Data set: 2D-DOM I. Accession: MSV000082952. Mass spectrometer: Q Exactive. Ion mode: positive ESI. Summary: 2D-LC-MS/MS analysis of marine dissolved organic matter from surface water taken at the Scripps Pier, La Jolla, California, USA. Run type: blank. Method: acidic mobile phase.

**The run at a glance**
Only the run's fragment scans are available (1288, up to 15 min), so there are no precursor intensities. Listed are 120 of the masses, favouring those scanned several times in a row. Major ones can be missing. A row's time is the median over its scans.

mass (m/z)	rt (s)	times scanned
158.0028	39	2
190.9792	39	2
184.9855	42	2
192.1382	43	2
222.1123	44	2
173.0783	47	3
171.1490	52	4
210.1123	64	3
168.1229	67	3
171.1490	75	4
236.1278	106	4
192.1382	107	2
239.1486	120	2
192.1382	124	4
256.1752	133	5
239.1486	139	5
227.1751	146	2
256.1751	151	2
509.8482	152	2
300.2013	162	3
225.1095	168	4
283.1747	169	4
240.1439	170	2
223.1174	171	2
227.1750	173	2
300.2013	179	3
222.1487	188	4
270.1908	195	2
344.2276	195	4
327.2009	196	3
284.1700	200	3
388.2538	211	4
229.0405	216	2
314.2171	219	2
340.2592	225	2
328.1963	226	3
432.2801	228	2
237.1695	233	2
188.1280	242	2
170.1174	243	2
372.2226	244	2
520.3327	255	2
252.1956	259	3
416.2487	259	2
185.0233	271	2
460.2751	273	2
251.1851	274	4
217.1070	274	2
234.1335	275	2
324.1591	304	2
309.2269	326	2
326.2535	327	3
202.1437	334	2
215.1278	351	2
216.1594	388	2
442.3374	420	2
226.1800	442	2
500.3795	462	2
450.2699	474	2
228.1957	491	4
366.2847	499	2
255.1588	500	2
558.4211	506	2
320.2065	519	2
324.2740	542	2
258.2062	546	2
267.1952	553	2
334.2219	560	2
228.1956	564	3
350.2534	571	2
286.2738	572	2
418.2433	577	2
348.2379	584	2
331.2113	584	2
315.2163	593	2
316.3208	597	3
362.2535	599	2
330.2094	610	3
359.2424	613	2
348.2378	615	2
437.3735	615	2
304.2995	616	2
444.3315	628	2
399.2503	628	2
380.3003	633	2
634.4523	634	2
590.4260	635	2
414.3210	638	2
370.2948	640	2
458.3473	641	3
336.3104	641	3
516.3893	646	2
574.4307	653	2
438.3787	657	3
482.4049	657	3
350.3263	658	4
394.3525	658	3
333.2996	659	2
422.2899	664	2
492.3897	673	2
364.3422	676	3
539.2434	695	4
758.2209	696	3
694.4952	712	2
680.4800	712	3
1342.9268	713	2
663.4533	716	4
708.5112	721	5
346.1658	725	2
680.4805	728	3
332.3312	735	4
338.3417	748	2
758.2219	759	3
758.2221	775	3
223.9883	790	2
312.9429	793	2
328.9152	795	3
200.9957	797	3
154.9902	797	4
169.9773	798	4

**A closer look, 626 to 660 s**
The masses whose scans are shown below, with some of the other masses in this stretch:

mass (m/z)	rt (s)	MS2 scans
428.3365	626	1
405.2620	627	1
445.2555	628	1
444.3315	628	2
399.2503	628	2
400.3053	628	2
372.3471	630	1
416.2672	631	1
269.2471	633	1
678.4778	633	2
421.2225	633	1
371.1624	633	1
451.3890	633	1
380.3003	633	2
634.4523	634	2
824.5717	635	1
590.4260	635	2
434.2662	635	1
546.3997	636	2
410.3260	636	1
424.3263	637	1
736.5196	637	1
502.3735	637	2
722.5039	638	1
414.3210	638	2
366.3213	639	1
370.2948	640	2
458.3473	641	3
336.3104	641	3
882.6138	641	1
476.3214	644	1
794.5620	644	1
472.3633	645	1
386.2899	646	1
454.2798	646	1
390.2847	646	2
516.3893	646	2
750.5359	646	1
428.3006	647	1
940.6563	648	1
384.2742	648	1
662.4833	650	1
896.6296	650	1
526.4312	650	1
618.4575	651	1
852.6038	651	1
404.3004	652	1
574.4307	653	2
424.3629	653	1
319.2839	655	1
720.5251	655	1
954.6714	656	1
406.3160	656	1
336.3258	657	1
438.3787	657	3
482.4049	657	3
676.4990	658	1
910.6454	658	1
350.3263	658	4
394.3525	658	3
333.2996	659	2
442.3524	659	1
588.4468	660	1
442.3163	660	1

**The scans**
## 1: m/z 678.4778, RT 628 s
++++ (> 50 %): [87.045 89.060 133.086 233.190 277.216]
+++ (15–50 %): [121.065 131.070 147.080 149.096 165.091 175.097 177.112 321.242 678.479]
C35H68NO11+; most likely C35H64O11 as [M+NH4]+. No structure assigned.
Peaks: 678.479 precursor; 321.242 C20H33O3+; 277.216 C18H29O2+; 233.190 C16H25O+; 177.112 C8H17O4+; 175.097 C8H15O4+; 165.091 C10H13O2+; 149.096 C10H13O+; 147.080 C10H11O+; 133.086 C6H13O3+; 131.070 C6H11O3+; 121.065 C8H9O+; 89.060 C4H9O2+; 87.045 C4H7O2+
Possible structures for C35H64O11 [M+NH4]+ (probability): CCCCCCCCc1ccc(OCCOCCOCCOCCOCCOCCOCCOCCOCCOCCOC)cc1 0.08; CCCCCCCCCc1ccc(OCCOCCOCCOCCOCCOCCOCCOCCOCCOCCO)cc1 0.06; COCCOCCOCCOCCOCCOCCOCCOCCOCCOCCOc1ccc(C(C)(C)CC(C)(C)C)cc1 (in silico) 0.03; not listed 0.83

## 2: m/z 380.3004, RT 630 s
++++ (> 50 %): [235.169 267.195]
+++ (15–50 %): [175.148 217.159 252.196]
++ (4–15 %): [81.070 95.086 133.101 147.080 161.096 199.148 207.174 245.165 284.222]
C19H42NO6+; most likely C19H38O6 as [M+NH4]+. No structure assigned. Class: Carboxylic acids and derivatives. A better scan would help confirm this.
Peaks: 284.222 C16H30NO3+; 267.195 C16H27O3+; 207.174 C14H23O+; 199.148 C15H19+; 175.148 C13H19+; 161.096 C11H13O+; 147.080 C10H11O+; 133.101 C10H13+; 95.086 C7H11+; 81.070 C6H9+

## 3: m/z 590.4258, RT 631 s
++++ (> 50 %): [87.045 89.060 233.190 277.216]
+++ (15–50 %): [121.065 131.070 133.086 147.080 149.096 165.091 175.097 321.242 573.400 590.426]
C31H60NO9+; most likely C31H56O9 as [M+NH4]+. No structure assigned.
Peaks: 590.426 precursor; 573.400 C31H57O9+ (loss of NH3); 321.242 C20H33O3+; 277.216 C18H29O2+; 233.190 C16H25O+; 175.097 C8H15O4+; 165.091 C10H13O2+; 149.096 C10H13O+; 147.080 C10H11O+; 131.070 C6H11O3+; 121.065 C8H9O+; 87.045 C4H7O2+

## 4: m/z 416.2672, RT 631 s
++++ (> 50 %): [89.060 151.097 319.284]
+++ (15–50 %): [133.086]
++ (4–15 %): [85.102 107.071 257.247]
Likely 2-[2-(2-dodecoxyethoxy)ethoxy]ethyl hydrogen sulfate, CCCCCCCCCCCCOCCOCCOCCOS(=O)(=O)O or a close isomer (C18H38O7S, [M+NH4]+). Class: Organic sulfuric acids and derivatives.
Peaks: 319.284 C18H39O4+ (loss of H3NO3S); 257.247 C16H33O2+; 151.097 C6H15O4+; 133.086 C6H13O3+; 107.071 C4H11O3+; 89.060 C4H9O2+; 85.102 C6H13+

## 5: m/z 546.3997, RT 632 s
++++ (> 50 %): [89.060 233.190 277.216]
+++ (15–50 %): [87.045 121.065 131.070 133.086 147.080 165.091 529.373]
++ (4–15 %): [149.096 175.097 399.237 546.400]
C29H56NO8+; most likely C29H52O8 as [M+NH4]+. No structure assigned.
Peaks: 546.400 precursor; 529.373 C29H53O8+ (loss of NH3); 277.216 C18H29O2+; 233.190 C16H25O+; 175.097 C8H15O4+; 165.091 C10H13O2+; 149.096 C10H13O+; 147.080 C10H11O+; 131.070 C6H11O3+; 121.065 C8H9O+; 87.045 C4H7O2+

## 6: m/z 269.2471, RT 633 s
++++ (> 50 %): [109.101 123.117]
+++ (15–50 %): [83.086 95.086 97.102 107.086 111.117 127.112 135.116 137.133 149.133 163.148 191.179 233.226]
C17H33O2+; most likely C17H32O2 as [M+H]+. No structure assigned.
Peaks: 233.226 C17H29+ (loss of 2 H2O); 191.179 C14H23+; 137.133 C10H17+; 135.116 C10H15+; 127.112 C8H15O+; 123.117 C9H15+; 111.117 C8H15+; 109.101 C8H13+; 107.086 C8H11+; 97.102 C7H13+; 95.086 C7H11+; 83.086 C6H11+

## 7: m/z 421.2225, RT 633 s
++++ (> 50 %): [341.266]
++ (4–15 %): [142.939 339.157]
Comes out with scan 4, and the two masses fit one molecule, C18H38O7S, as [M+NH4]+ there and [M+Na]+ here. So this ion is probably C18H38NaO7S+.
Peaks: 341.266 C18H38NaO4+ (loss of SO3)
Possible structures for C18H38O7S [M+Na]+ (probability): 2-[2-(2-dodecoxyethoxy)ethoxy]ethyl hydrogen sulfate, CCCCCCCCCCCCOCCOCCOCCOS(=O)(=O)O 0.49; not listed 0.51

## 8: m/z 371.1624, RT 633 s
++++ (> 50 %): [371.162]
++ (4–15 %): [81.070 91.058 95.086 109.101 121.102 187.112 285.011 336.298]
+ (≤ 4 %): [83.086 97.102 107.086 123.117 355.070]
Low-mass fragments fit 123.117 C9H15+, 121.102 C9H13+, 109.101 C8H13+, 107.086 C8H11+, 97.102 C7H13+, 95.086 C7H11+, 83.086 C6H11+, 81.070 C6H9+. Formula: undetermined. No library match.

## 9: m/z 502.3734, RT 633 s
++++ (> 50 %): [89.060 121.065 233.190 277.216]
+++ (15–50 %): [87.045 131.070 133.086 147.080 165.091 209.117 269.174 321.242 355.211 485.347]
C27H52NO7+; most likely C27H48O7 as [M+NH4]+. No structure assigned. Class: Benzene and substituted derivatives.
Peaks: 485.347 C27H49O7+ (loss of NH3); 269.174 C15H25O4+; 233.190 C16H25O+; 209.117 C12H17O3+; 165.091 C10H13O2+; 147.080 C10H11O+; 131.070 C6H11O3+; 121.065 C8H9O+; 87.045 C4H7O2+

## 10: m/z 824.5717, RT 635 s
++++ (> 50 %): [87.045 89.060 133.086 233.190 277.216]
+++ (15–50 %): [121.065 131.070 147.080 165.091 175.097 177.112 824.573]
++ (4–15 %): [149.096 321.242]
C42H82NO14+; most likely C42H78O14 as [M+NH4]+. No structure assigned.
Peaks: 824.573 precursor; 321.242 C20H33O3+; 277.216 C18H29O2+; 233.190 C16H25O+; 177.112 C8H17O4+; 175.097 C8H15O4+; 165.091 C10H13O2+; 149.096 C10H13O+; 147.080 C10H11O+; 133.086 C6H13O3+; 131.070 C6H11O3+; 121.065 C8H9O+; 89.060 C4H9O2+; 87.045 C4H7O2+

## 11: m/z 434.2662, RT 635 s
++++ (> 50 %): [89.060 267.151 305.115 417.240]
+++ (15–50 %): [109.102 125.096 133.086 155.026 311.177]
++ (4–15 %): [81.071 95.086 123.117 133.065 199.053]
Mass differences fit NH3 to 417.240. Low-mass fragments fit 133.086 C6H13O3+, 125.096 C8H13O+, 123.117 C9H15+, 109.102 C8H13+, 95.086 C7H11+, 89.060 C4H9O2+, 81.071 C6H9+. Formula: undetermined. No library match.

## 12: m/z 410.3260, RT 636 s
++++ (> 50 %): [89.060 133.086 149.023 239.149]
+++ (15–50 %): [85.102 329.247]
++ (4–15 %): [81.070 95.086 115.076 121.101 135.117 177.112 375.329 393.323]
Tentative composition C24H44NO4+.
Peaks: 393.323 C24H43NO3+•; 329.247 C22H33O2+; 149.023 C8H5O3+; 135.117 C10H15+; 121.101 C9H13+; 115.076 C6H11O2+; 95.086 C7H11+; 85.102 C6H13+; 81.070 C6H9+

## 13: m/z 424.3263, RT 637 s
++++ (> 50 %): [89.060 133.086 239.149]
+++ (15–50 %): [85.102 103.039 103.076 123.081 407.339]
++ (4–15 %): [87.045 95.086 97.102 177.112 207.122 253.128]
[M+NH4]+ of C21H42O7; a weak lead is CCCCCCCCCCCOCCOCCOCCOCCOCC(=O)O or something close to it. Class: Carboxylic acids and derivatives.
Peaks: 239.149 C10H23O6+; 207.122 C9H19O5+; 177.112 C8H17O4+; 133.086 C6H13O3+; 123.081 C8H11O+; 103.076 C5H11O2+; 103.039 C4H7O3+; 97.102 C7H13+; 95.086 C7H11+; 89.060 C4H9O2+; 87.045 C4H7O2+; 85.102 C6H13+
Possible structures for C21H42O7 [M+NH4]+ (probability): CCCCCCCCCCCOCCOCCOCCOCCOCC(=O)O 0.34; CCCCCCCCCCCOC(=O)COCCOCCOCCOCCO (in silico) 0.03; not listed 0.63

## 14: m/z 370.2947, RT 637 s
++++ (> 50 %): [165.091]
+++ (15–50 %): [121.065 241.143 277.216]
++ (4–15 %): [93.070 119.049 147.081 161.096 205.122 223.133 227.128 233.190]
C21H40NO4+; most likely C21H36O4 as [M+NH4]+. No structure assigned. Class: Benzene and substituted derivatives.
Peaks: 277.216 C18H29O2+; 241.143 C13H21O4+; 227.128 C12H19O4+; 165.091 C10H13O2+; 161.096 C11H13O+; 147.081 C10H11O+; 121.065 C8H9O+; 119.049 C8H7O+; 93.070 C7H9+

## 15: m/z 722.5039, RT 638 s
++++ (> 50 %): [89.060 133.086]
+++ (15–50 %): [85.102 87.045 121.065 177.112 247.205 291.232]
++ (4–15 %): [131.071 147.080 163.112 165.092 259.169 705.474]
[M+NH4]+ of C37H68O12; a weak lead is CCCCCCCCCc1ccc(OCCOCCOCCOCCOCCOCCOCCOCCOCCOCCOCCO)cc1 or something close to it. Class: Phenol ethers.
Peaks: 291.232 C19H31O2+; 259.169 C17H23O2+; 247.205 C17H27O+; 177.112 C8H17O4+; 165.092 C10H13O2+; 163.112 C11H15O+; 147.080 C10H11O+; 133.086 C6H13O3+; 131.071 C6H11O3+; 121.065 C8H9O+; 89.060 C4H9O2+; 87.045 C4H7O2+; 85.102 C6H13+
Possible structures for C37H68O12 [M+NH4]+ (probability): CCCCCCCCCc1ccc(OCCOCCOCCOCCOCCOCCOCCOCCOCCOCCOCCO)cc1 0.37; CCCCCCC(C)(C)c1ccc(OCCOCCOCCOCCOCCOCCOCCOCCOCCOCCOCCO)cc1 0.11; CCC(C)CCC(CC)c1ccc(OCCOCCOCCOCCOCCOCCOCCOCCOCCOCCOCCO)cc1 0.06; not listed 0.46

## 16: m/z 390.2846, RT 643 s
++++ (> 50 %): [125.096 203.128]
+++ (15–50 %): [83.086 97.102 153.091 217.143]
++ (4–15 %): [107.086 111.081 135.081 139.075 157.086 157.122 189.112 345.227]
C20H40NO6+; most likely C20H36O6 as [M+NH4]+. No structure assigned. Class: Fatty Acyls.
Peaks: 345.227 C18H33O6+ (loss of C2H7N); 217.143 C11H21O4+; 203.128 C10H19O4+; 189.112 C9H17O4+; 157.122 C9H17O2+; 157.086 C8H13O3+; 153.091 C9H13O2+; 139.075 C8H11O2+; 135.081 C9H11O+; 125.096 C8H13O+; 111.081 C7H11O+; 107.086 C8H11+; 97.102 C7H13+; 83.086 C6H11+

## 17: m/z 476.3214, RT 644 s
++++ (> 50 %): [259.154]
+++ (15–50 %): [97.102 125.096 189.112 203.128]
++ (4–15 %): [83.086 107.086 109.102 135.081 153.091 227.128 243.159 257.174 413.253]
[M+NH4]+ of C24H42O8; a weak lead is 9-[2-(9-butoxy-9-oxononanoyl)oxyethoxy]-9-oxononanoic acid, CCCCOC(=O)CCCCCCCC(=O)OCCOC(=O)CCCCCCCC(=O)O or something close to it.
Peaks: 413.253 C22H37O7+; 259.154 C13H23O5+; 257.174 C14H25O4+; 243.159 C13H23O4+; 227.128 C12H19O4+; 203.128 C10H19O4+; 189.112 C9H17O4+; 153.091 C9H13O2+; 135.081 C9H11O+; 125.096 C8H13O+; 109.102 C8H13+; 107.086 C8H11+; 97.102 C7H13+; 83.086 C6H11+

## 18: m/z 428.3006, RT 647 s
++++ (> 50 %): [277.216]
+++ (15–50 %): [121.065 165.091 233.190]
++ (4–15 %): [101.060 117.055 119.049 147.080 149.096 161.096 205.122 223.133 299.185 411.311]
C23H42NO6+; most likely C23H38O6 as [M+NH4]+. No structure assigned.
Peaks: 299.185 C16H27O5+; 277.216 C18H29O2+; 233.190 C16H25O+; 223.133 C13H19O3+; 205.122 C13H17O2+; 165.091 C10H13O2+; 161.096 C11H13O+; 149.096 C10H13O+; 147.080 C10H11O+; 121.065 C8H9O+; 119.049 C8H7O+; 117.055 C5H9O3+; 101.060 C5H9O2+

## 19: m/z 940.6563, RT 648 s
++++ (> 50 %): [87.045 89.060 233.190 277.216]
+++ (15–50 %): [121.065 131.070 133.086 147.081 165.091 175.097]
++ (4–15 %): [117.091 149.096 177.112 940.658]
Low-mass fragments fit 149.096 C10H13O+, 133.086 C6H13O3+, 131.070 C6H11O3+, 121.065 C8H9O+, 117.091 C6H13O2+, 89.060 C4H9O2+, 87.045 C4H7O2+. Formula: undetermined. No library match.

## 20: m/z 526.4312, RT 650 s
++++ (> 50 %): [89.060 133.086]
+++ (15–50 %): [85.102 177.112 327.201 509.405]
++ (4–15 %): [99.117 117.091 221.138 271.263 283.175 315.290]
C27H60NO8+; most likely C27H56O8 as [M+NH4]+. No structure assigned. Class: Organooxygen compounds.
Peaks: 509.405 C27H57O8+ (loss of NH3); 327.201 C14H31O8+; 283.175 C12H27O7+; 271.263 C17H35O2+; 117.091 C6H13O2+; 99.117 C7H15+; 85.102 C6H13+
Possible structures for C27H56O8 [M+NH4]+ (probability): CCCCCCCCCCCCCOCCOCCOCCOCCOCCOCCOCCO 0.19; CCCCCCCCCCCC(C)OCCOCCOCCOCCOCCOCCOCCO (in silico) 0.10; not listed 0.71

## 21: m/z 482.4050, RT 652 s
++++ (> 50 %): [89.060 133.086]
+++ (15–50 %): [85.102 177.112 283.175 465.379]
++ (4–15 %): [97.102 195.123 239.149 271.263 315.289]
C25H56NO7+; most likely C25H52O7 as [M+NH4]+. No structure assigned. Class: Organooxygen compounds.
Peaks: 465.379 C25H53O7+ (loss of NH3); 283.175 C12H27O7+; 239.149 C10H23O6+; 195.123 C8H19O5+; 97.102 C7H13+; 85.102 C6H13+

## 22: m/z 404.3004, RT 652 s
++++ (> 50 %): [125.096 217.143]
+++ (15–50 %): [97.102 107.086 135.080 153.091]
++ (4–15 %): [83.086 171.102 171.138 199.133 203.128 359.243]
C21H42NO6+; most likely C21H38O6 as [M+NH4]+. No structure assigned.
Peaks: 359.243 C19H35O6+ (loss of C2H7N); 217.143 C11H21O4+; 203.128 C10H19O4+; 199.133 C11H19O3+; 171.138 C10H19O2+; 171.102 C9H15O3+; 153.091 C9H13O2+; 135.080 C9H11O+; 125.096 C8H13O+; 107.086 C8H11+; 97.102 C7H13+; 83.086 C6H11+
Possible structures for C21H38O6 [M+NH4]+ (probability): CCOC(=O)CCCCCCCOC(=O)CCCCCCCC(=O)OCC (in silico) 0.12; CCOC(=O)CCCCCCCC(=O)OCCCCCCCCCC(=O)O (in silico) 0.07; not listed 0.81

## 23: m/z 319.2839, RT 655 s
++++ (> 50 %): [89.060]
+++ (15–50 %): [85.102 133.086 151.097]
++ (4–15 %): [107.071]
[M+H]+ of Triethylene Glycol Monododecyl Ether (C18H38O4); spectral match. CCCCCCCCCCCCOCCOCCOCCO Branching and double-bond position are not determined by this spectrum.
Peaks: 151.097 C6H15O4+; 107.071 C4H11O3+; 85.102 C6H13+

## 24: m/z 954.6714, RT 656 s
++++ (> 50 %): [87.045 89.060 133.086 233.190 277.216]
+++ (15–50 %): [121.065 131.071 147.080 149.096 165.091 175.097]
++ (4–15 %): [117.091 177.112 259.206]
Low-mass fragments fit 149.096 C10H13O+, 133.086 C6H13O3+, 131.071 C6H11O3+, 121.065 C8H9O+, 117.091 C6H13O2+, 89.060 C4H9O2+, 87.045 C4H7O2+. Formula: undetermined. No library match.

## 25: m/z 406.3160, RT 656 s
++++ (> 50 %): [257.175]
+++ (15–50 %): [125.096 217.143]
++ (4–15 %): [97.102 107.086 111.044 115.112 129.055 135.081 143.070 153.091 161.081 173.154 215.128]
Composition C21H44NO6+; not identified further. A better scan would help confirm this. Some main peaks are unassigned, so the spectrum may be mixed.

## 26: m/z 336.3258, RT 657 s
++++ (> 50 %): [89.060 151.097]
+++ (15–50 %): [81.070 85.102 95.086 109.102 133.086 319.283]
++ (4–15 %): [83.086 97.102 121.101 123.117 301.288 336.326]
Composition C22H42NO+; not identified further. A better scan would help confirm this. Some main peaks are unassigned, so the spectrum may be mixed.

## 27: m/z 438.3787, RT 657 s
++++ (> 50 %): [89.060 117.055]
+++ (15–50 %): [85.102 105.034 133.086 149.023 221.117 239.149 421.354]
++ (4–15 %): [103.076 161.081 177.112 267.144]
C23H52NO6+; most likely C23H48O6 as [M+NH4]+. No structure assigned. Class: Organooxygen compounds.
Peaks: 421.354 C23H49O6+ (loss of NH3); 239.149 C10H23O6+; 161.081 C7H13O4+; 117.055 C5H9O3+; 105.034 C7H5O+; 103.076 C5H11O2+; 85.102 C6H13+

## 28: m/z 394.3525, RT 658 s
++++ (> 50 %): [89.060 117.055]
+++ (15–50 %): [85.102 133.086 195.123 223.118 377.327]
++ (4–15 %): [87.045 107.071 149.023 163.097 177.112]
C21H48NO5+; most likely C21H44O5 as [M+NH4]+. No structure assigned.
Peaks: 377.327 C21H45O5+ (loss of NH3); 195.123 C8H19O5+; 163.097 C7H15O4+; 117.055 C5H9O3+; 107.071 C4H11O3+; 87.045 C4H7O2+; 85.102 C6H13+
Possible structures for C21H44O5 [M+NH4]+ (probability): 2-[2-[2-(2-tridecoxyethoxy)ethoxy]ethoxy]ethanol, CCCCCCCCCCCCCOCCOCCOCCOCCO 0.39; 2-[2-[2-[2-(11-methyldodecoxy)ethoxy]ethoxy]ethoxy]ethanol, CC(C)CCCCCCCCCCOCCOCCOCCOCCO 0.11; CCCCCCCCCC(C)CCOCCOCCOCCOCCO (in silico) 0.03; not listed 0.47

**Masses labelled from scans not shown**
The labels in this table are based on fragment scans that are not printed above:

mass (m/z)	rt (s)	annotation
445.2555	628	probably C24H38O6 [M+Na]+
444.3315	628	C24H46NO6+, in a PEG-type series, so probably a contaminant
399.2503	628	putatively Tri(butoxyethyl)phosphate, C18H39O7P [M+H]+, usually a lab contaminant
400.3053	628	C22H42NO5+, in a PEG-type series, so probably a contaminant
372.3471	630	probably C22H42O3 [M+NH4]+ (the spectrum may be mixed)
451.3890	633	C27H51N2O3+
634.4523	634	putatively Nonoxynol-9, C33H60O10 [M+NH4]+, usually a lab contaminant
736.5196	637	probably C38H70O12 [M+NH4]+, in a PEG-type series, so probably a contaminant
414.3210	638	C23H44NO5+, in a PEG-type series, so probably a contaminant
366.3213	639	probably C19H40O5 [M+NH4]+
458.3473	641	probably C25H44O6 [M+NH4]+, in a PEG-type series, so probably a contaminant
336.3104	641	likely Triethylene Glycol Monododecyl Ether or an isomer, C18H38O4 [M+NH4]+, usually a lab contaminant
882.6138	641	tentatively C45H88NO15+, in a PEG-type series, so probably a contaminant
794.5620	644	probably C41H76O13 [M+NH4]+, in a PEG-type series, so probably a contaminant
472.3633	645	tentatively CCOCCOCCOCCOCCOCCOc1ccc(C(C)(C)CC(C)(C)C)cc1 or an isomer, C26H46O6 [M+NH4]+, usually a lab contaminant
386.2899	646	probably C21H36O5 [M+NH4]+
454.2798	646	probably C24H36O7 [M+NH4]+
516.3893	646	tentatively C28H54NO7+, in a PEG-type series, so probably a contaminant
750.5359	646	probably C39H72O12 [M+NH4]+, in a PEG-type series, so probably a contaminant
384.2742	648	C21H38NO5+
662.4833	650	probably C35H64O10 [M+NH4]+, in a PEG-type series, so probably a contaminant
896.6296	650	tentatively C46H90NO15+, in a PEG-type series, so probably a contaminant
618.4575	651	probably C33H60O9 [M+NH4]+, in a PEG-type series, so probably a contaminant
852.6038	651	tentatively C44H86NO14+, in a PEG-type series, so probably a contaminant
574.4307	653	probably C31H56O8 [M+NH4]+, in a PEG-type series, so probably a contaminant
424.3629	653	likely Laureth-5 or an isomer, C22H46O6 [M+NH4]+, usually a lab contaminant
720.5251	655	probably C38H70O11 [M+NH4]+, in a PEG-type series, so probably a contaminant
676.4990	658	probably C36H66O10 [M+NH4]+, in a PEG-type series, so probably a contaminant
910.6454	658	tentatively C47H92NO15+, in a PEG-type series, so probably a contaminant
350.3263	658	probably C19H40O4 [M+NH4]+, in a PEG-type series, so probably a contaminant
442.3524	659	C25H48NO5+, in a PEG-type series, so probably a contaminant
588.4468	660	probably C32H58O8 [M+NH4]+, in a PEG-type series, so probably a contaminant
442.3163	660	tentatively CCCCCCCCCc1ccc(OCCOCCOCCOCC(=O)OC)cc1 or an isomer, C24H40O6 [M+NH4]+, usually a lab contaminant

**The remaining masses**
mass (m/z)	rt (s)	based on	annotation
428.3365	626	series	likely an ethoxylated polymer, one of a series 44.026 Da apart in neutral mass
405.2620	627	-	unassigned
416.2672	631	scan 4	likely 2-[2-(2-dodecoxyethoxy)ethoxy]ethyl hydrogen sulfate or an isomer, C18H38O7S [M+NH4]+, usually a lab contaminant
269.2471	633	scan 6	probably C17H32O2 [M+H]+
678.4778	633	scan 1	probably C35H64O11 [M+NH4]+, in a PEG-type series, so probably a contaminant
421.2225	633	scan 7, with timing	probably [M+Na]+ of the molecule that gives 416.2672 (C18H38O7S), usually a lab contaminant
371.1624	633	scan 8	unassigned
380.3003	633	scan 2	probably C19H38O6 [M+NH4]+
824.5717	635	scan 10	probably C42H78O14 [M+NH4]+, in a PEG-type series, so probably a contaminant
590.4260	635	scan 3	probably C31H56O9 [M+NH4]+, in a PEG-type series, so probably a contaminant
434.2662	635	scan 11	unassigned
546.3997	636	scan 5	probably C29H52O8 [M+NH4]+, in a PEG-type series, so probably a contaminant
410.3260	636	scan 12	tentatively C24H44NO4+
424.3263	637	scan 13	tentatively CCCCCCCCCCCOCCOCCOCCOCCOCC(=O)O or an isomer, C21H42O7 [M+NH4]+, usually a lab contaminant
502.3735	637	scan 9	probably C27H48O7 [M+NH4]+, in a PEG-type series, so probably a contaminant
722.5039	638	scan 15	tentatively CCCCCCCCCc1ccc(OCCOCCOCCOCCOCCOCCOCCOCCOCCOCCOCCO)cc1 or an isomer, C37H68O12 [M+NH4]+, usually a lab contaminant
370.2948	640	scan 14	probably C21H36O4 [M+NH4]+, in a PEG-type series, so probably a contaminant
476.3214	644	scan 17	tentatively 9-[2-(9-butoxy-9-oxononanoyl)oxyethoxy]-9-oxononanoic acid or an isomer, C24H42O8 [M+NH4]+
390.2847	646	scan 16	probably C20H36O6 [M+NH4]+
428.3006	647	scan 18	probably C23H38O6 [M+NH4]+
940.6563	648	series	likely an ethoxylated polymer, one of a series 44.026 Da apart in neutral mass
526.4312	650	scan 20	probably C27H56O8 [M+NH4]+, in a PEG-type series, so probably a contaminant
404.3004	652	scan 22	probably C21H38O6 [M+NH4]+
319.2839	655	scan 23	putatively Triethylene Glycol Monododecyl Ether or an isomer, C18H38O4 [M+H]+, usually a lab contaminant
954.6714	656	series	likely an ethoxylated polymer, one of a series 44.026 Da apart in neutral mass
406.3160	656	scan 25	probably C21H44NO6+ (the spectrum may be mixed)
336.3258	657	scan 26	probably C22H42NO+ (the spectrum may be mixed)
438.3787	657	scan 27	probably C23H48O6 [M+NH4]+, in a PEG-type series, so probably a contaminant
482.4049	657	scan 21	probably C25H52O7 [M+NH4]+, in a PEG-type series, so probably a contaminant
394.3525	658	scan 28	probably C21H44O5 [M+NH4]+, in a PEG-type series, so probably a contaminant
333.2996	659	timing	probably [M+H]+ of the molecule that gives 350.3263 (C19H40O4), in a PEG-type series, so probably a contaminant

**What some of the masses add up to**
- At 631 s, 2 masses probably come from one molecule, likely 2-[2-(2-dodecoxyethoxy)ethoxy]ethyl hydrogen sulfate or an isomer (C18H38O7S), usually a lab contaminant: 416.2672 [M+NH4]+ and 421.2225 [M+Na]+.
- At 658 s, 2 masses probably come from one molecule, C19H40O4, in a PEG-type series, so probably a contaminant: 350.3263 [M+NH4]+ and 333.2996 [M+H]+.